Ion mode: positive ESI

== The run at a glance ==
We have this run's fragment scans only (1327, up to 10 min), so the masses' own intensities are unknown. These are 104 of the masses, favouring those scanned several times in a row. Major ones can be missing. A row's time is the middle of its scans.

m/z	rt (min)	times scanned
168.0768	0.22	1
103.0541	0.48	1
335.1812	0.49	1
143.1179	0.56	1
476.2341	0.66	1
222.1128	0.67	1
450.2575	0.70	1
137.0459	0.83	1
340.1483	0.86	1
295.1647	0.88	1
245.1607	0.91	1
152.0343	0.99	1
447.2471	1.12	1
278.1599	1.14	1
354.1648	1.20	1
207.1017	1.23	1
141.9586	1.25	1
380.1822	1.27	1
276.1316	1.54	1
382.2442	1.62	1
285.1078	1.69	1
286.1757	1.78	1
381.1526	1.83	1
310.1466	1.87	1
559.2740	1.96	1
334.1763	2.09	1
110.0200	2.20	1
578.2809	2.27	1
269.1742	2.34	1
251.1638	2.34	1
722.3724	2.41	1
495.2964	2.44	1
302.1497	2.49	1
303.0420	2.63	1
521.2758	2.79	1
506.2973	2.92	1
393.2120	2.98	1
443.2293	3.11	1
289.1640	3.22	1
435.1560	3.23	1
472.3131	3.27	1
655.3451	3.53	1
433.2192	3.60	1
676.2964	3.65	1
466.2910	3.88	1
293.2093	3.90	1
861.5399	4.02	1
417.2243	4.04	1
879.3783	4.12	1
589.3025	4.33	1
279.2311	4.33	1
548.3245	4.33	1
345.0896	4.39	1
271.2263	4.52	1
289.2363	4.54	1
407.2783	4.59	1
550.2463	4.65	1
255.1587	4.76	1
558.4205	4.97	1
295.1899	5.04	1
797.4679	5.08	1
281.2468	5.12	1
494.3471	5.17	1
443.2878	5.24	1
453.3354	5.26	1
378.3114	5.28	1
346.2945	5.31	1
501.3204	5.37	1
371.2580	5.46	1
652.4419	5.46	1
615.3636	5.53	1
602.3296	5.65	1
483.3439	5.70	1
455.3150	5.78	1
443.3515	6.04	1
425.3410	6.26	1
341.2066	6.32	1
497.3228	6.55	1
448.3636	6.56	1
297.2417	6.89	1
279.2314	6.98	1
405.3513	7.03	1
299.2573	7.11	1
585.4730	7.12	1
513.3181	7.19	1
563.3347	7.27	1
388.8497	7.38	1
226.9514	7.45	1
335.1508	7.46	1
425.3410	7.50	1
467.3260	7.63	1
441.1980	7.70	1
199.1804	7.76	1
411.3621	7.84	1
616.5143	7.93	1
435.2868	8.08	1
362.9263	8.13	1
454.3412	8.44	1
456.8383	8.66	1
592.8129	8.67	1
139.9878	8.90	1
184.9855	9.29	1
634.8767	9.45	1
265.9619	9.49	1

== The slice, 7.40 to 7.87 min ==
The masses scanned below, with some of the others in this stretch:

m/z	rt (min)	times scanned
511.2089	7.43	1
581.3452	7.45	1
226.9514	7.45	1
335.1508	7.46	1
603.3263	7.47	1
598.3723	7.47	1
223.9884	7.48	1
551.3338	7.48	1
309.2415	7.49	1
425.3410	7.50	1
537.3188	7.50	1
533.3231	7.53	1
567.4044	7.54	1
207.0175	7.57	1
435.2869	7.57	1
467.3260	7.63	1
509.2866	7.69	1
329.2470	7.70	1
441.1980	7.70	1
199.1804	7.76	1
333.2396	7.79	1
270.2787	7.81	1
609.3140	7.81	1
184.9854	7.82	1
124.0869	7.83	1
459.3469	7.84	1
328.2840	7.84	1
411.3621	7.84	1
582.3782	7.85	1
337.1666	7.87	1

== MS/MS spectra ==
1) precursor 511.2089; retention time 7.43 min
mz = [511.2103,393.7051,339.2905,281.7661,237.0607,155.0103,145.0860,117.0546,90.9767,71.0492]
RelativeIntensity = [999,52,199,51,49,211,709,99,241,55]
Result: Best ion formula, uncertain: C30H32NaO6+. A better scan would help confirm this.
Fragment ions: m/z 71.0492 C4H7O+; m/z 117.0546 C5H9O3+; m/z 145.0860 C7H13O3+; m/z 511.2103 precursor

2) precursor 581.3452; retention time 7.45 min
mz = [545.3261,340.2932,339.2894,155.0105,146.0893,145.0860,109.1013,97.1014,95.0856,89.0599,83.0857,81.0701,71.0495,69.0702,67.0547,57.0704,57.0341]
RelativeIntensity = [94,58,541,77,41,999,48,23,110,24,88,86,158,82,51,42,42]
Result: Likely formula C28H53O10P ([M+H]+, ion C28H54O10P+).
Fragment ions: m/z 57.0341 C3H5O+; m/z 57.0704 C4H9+; m/z 67.0547 C5H7+; m/z 69.0702 C5H9+; m/z 71.0495 C4H7O+; m/z 81.0701 C6H9+; m/z 83.0857 C6H11+; m/z 95.0856 C7H11+; m/z 109.1013 C8H13+; m/z 145.0860 C7H13O3+; m/z 155.0105 C3H8O5P+; m/z 339.2894 C21H39O3+; m/z 545.3261 C28H50O8P+

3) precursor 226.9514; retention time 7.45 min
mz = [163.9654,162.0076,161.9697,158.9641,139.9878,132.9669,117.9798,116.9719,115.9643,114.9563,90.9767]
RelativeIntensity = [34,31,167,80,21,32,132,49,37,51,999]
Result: Likely salt cluster ion.

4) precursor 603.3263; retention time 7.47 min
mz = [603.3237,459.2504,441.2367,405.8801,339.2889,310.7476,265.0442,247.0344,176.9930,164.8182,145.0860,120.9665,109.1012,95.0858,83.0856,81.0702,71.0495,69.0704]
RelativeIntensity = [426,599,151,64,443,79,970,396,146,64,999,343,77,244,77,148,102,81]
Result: Elutes with scan 2, and the two masses fit one molecule, C28H53O10P, as [M+H]+ there and [M+Na]+ here. That would make the ion C28H53NaO10P+.
Fragment ions: m/z 69.0704 C5H9+; m/z 71.0495 C4H7O+; m/z 81.0702 C6H9+; m/z 83.0856 C6H11+; m/z 95.0858 C7H11+; m/z 109.1012 C8H13+; m/z 145.0860 C7H13O3+; m/z 176.9930 C3H7NaO5P+; m/z 247.0344 C7H13NaO6P+; m/z 265.0442 C7H15NaO7P+; m/z 441.2367 C21H39NaO6P+; m/z 603.3237 precursor

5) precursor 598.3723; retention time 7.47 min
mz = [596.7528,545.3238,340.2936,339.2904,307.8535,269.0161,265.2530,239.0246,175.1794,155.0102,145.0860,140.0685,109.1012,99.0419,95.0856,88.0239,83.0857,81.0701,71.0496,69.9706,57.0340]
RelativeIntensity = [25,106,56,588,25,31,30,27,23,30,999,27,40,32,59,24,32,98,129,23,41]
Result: Comes out with scan 2, and the two masses fit one molecule, C28H53O10P, as [M+H]+ there and [M+NH4]+ here. The ion is then C28H57NO10P+.
Fragment ions: m/z 57.0340 C3H5O+; m/z 71.0496 C4H7O+; m/z 81.0701 C6H9+; m/z 95.0856 C7H11+; m/z 109.1012 C8H13+; m/z 145.0860 C7H13O3+; m/z 339.2904 C21H39O3+; m/z 545.3238 C28H50O8P+

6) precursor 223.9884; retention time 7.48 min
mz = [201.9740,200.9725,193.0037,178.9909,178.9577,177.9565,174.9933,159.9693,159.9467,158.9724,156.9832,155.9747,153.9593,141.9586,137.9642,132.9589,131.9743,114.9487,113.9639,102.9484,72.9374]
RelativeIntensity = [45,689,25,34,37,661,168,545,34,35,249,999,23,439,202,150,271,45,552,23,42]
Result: Likely inorganic or metal-containing ion.

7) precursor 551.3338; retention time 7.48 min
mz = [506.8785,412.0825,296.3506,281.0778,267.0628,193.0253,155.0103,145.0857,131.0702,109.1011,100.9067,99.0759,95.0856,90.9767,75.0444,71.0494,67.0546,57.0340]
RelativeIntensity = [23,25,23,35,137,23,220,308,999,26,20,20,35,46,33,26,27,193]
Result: Best ion formula, uncertain: C27H52O9P+.
Fragment ions: m/z 57.0340 C3H5O+; m/z 131.0702 C6H11O3+; m/z 145.0857 C7H13O3+; m/z 155.0103 C3H8O5P+; m/z 267.0628 C9H16O7P+

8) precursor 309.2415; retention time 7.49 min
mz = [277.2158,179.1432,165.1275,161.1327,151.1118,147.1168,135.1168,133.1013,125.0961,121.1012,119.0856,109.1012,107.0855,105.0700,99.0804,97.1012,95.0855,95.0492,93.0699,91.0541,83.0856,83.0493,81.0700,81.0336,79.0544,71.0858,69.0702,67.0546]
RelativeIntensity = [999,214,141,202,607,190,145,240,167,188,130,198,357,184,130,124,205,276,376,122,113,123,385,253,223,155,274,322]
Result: Likely the lipid FA 18:3;O methyl ester (C19H32O3, [M+H]+).
Fragment ions: m/z 67.0546 C5H7+; m/z 69.0702 C5H9+; m/z 71.0858 C5H11+; m/z 79.0544 C6H7+; m/z 81.0336 C5H5O+; m/z 81.0700 C6H9+; m/z 83.0493 C5H7O+; m/z 83.0856 C6H11+; m/z 91.0541 C7H7+; m/z 93.0699 C7H9+; m/z 95.0492 C6H7O+; m/z 95.0855 C7H11+; m/z 97.1012 C7H13+; m/z 99.0804 C6H11O+; m/z 105.0700 C8H9+; m/z 107.0855 C8H11+; m/z 109.1012 C8H13+; m/z 119.0856 C9H11+; m/z 121.1012 C9H13+; m/z 125.0961 C8H13O+; m/z 133.1013 C10H13+; m/z 135.1168 C10H15+; m/z 147.1168 C11H15+; m/z 151.1118 C10H15O+; m/z 161.1327 C12H17+; m/z 165.1275 C11H17O+; m/z 179.1432 C12H19O+; m/z 277.2158 C18H29O2+

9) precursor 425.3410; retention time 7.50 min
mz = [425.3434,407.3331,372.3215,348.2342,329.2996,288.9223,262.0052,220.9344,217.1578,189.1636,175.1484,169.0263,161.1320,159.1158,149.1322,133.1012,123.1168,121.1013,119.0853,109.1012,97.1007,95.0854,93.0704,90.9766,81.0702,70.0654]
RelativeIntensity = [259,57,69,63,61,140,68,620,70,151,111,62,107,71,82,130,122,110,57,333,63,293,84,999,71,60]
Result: Best ion formula, uncertain: C29H45O2+. A better scan would help confirm this.

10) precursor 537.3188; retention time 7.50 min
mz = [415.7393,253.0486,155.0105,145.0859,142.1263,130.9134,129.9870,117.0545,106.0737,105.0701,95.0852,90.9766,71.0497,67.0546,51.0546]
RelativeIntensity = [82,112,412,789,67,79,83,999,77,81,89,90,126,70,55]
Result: Small ions: 117.0545 C5H9O3+, 105.0701 C8H9+, 95.0852 C7H11+, 71.0497 C4H7O+, 67.0546 C5H7+. Candidate ion formulas, none certain: C31H46NaO6+, score 0.12. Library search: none.

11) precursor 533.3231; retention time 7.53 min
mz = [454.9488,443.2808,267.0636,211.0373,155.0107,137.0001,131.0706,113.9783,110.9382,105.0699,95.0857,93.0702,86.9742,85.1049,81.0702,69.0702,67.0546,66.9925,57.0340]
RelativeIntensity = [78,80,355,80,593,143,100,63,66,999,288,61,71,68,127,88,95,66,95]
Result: Best ion formula, uncertain: C27H50O8P+.
Fragment ions: m/z 57.0340 C3H5O+; m/z 67.0546 C5H7+; m/z 69.0702 C5H9+; m/z 81.0702 C6H9+; m/z 93.0702 C7H9+; m/z 95.0857 C7H11+; m/z 105.0699 C8H9+; m/z 131.0706 C6H11O3+; m/z 137.0001 C3H6O4P+; m/z 155.0107 C3H8O5P+; m/z 211.0373 C6H12O6P+; m/z 443.2808 C27H39O5+

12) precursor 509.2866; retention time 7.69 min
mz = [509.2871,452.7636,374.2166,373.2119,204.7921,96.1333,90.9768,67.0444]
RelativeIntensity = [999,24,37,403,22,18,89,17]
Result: Ion formula C29H42NaO6+; adduct and structure open. Class: Prenol lipids. This ion alone may not settle the call.
Fragment ions: m/z 373.2119 C24H30NaO2+; m/z 509.2871 precursor

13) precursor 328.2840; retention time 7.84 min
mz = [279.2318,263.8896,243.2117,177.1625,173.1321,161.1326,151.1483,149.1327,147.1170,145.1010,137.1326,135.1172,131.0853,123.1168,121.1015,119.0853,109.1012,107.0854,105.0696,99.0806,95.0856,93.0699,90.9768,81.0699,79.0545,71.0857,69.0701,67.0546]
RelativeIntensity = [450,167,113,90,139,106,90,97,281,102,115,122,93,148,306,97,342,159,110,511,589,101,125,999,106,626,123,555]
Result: Ion formula C19H38NO3+; adduct and structure open.
Fragment ions: m/z 67.0546 C5H7+; m/z 69.0701 C5H9+; m/z 71.0857 C5H11+; m/z 79.0545 C6H7+; m/z 81.0699 C6H9+; m/z 93.0699 C7H9+; m/z 95.0856 C7H11+; m/z 99.0806 C6H11O+; m/z 105.0696 C8H9+; m/z 107.0854 C8H11+; m/z 109.1012 C8H13+; m/z 119.0853 C9H11+; m/z 121.1015 C9H13+; m/z 123.1168 C9H15+; m/z 131.0853 C10H11+; m/z 135.1172 C10H15+; m/z 137.1326 C10H17+; m/z 145.1010 C11H13+; m/z 147.1170 C11H15+; m/z 149.1327 C11H17+; m/z 151.1483 C11H19+; m/z 161.1326 C12H17+; m/z 173.1321 C13H17+; m/z 243.2117 C18H27+; m/z 279.2318 C18H31O2+

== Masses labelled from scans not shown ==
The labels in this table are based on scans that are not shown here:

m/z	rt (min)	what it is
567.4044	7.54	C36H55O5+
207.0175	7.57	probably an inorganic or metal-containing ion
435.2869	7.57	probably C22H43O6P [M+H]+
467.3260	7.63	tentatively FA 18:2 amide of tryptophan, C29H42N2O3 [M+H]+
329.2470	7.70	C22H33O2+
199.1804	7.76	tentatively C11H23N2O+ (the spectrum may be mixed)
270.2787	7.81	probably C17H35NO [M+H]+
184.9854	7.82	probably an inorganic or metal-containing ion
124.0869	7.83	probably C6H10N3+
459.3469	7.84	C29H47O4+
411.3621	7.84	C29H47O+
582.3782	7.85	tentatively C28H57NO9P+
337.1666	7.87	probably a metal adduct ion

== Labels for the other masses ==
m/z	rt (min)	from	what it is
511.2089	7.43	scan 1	tentatively C30H32NaO6+
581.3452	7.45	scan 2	probably C28H53O10P [M+H]+
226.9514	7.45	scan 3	probably a salt cluster ion
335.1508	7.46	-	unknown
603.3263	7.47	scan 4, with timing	probably [M+Na]+ of the molecule that gives 581.3452 (C28H53O10P)
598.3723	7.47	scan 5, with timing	probably [M+NH4]+ of the molecule that gives 581.3452 (C28H53O10P)
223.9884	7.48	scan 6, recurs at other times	probably an inorganic or metal-containing ion (perhaps background, or a peak's tail)
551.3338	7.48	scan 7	tentatively C27H52O9P+
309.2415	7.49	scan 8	likely FA 18:3;O methyl ester, C19H32O3 [M+H]+
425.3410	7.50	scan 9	tentatively C29H45O2+
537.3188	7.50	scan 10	unknown
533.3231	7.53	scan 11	tentatively C27H50O8P+
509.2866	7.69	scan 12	probably C29H42NaO6+
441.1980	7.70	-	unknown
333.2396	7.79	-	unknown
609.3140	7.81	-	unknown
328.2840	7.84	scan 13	C19H38NO3+

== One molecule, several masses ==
- At 7.45 min, 3 masses probably come from one molecule, C28H53O10P: 581.3452 [M+H]+, 603.3263 [M+Na]+ and 598.3723 [M+NH4]+.